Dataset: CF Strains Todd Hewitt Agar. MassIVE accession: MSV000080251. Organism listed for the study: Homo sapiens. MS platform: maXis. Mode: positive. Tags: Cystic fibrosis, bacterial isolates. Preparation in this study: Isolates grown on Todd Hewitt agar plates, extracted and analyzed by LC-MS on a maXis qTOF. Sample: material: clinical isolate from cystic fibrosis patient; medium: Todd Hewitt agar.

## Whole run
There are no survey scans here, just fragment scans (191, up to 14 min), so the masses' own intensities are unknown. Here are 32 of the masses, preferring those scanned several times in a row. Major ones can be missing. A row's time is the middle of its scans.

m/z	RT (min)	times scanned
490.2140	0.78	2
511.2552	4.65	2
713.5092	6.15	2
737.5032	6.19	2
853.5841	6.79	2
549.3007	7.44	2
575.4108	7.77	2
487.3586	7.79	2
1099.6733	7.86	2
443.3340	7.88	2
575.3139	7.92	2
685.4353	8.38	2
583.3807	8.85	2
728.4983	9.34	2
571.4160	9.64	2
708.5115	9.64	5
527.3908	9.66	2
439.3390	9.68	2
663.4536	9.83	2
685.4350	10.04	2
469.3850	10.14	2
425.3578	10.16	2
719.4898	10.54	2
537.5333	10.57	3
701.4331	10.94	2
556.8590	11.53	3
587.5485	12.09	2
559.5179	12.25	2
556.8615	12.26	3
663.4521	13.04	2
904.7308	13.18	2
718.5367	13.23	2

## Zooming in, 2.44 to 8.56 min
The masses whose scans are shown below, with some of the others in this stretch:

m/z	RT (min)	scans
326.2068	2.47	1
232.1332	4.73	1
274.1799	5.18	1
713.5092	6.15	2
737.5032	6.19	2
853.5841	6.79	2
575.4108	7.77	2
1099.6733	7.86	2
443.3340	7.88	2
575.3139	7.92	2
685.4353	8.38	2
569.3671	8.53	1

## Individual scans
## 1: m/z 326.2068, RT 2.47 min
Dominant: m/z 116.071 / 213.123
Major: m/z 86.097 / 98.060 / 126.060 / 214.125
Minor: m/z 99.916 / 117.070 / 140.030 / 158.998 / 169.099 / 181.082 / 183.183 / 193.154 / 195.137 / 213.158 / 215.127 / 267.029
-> Ion formula probably C16H28N3O4+.
Peak formulas, by exact mass:
213.158 C11H21N2O2+
213.123 C10H17N2O3+
195.137 C12H19O2+
193.154 C8H21N2O3+
169.099 C13H13+
117.070 C9H9+
116.071 C5H10NO2+
98.060 C5H8NO+
86.097 C5H12N+
Structure candidates for C16H27N3O4 [M+H]+, most likely first:
Ile-Pro-Pro, CCC(C)C(N)C(=O)N1CCCC1C(=O)N1CCCC1C(=O)O (37%)
Leu-Pro-Pro, CC(C)CC(N)C(=O)N1CCCC1C(=O)N1CCCC1C(=O)O (8%)
not listed (55%)

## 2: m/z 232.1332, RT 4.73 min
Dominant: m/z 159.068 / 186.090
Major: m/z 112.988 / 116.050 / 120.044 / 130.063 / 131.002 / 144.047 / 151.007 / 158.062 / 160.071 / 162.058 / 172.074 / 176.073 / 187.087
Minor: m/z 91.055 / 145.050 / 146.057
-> Likely formula C14H17NO2 ([M+H]+, ion C14H18NO2+). Some main peaks are unassigned, so the spectrum may be mixed.

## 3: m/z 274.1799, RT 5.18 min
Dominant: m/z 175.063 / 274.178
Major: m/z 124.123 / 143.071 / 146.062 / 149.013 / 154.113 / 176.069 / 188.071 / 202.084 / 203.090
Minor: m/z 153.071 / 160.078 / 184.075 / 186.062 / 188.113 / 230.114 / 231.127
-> Likely formula C17H23NO2 ([M+H]+, ion C17H24NO2+).

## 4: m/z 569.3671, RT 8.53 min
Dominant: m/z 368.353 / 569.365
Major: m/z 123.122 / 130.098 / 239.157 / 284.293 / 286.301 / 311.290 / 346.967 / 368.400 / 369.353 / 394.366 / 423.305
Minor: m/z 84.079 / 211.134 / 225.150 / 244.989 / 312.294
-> Losses from the precursor: C6H10O4 to 423.305. By mass alone: 84.079 C5H10N+. Possible markers: 84.079 (lysine or pipecolate immonium).

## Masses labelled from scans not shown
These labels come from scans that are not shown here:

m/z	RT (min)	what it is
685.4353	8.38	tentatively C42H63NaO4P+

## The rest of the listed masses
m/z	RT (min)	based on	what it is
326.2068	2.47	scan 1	tentatively C16H28N3O4+
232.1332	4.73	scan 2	probably C14H17NO2 [M+H]+ (the spectrum may be mixed)
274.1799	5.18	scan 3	probably C17H23NO2 [M+H]+
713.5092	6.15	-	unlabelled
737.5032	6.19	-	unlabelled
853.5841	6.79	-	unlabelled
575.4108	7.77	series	probably a PEG-type polymer or detergent, in a series 44.026 Da apart in neutral mass
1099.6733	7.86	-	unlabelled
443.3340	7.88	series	probably a PEG-type polymer or detergent, in a series 44.026 Da apart in neutral mass
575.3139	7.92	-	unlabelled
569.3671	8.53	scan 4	unlabelled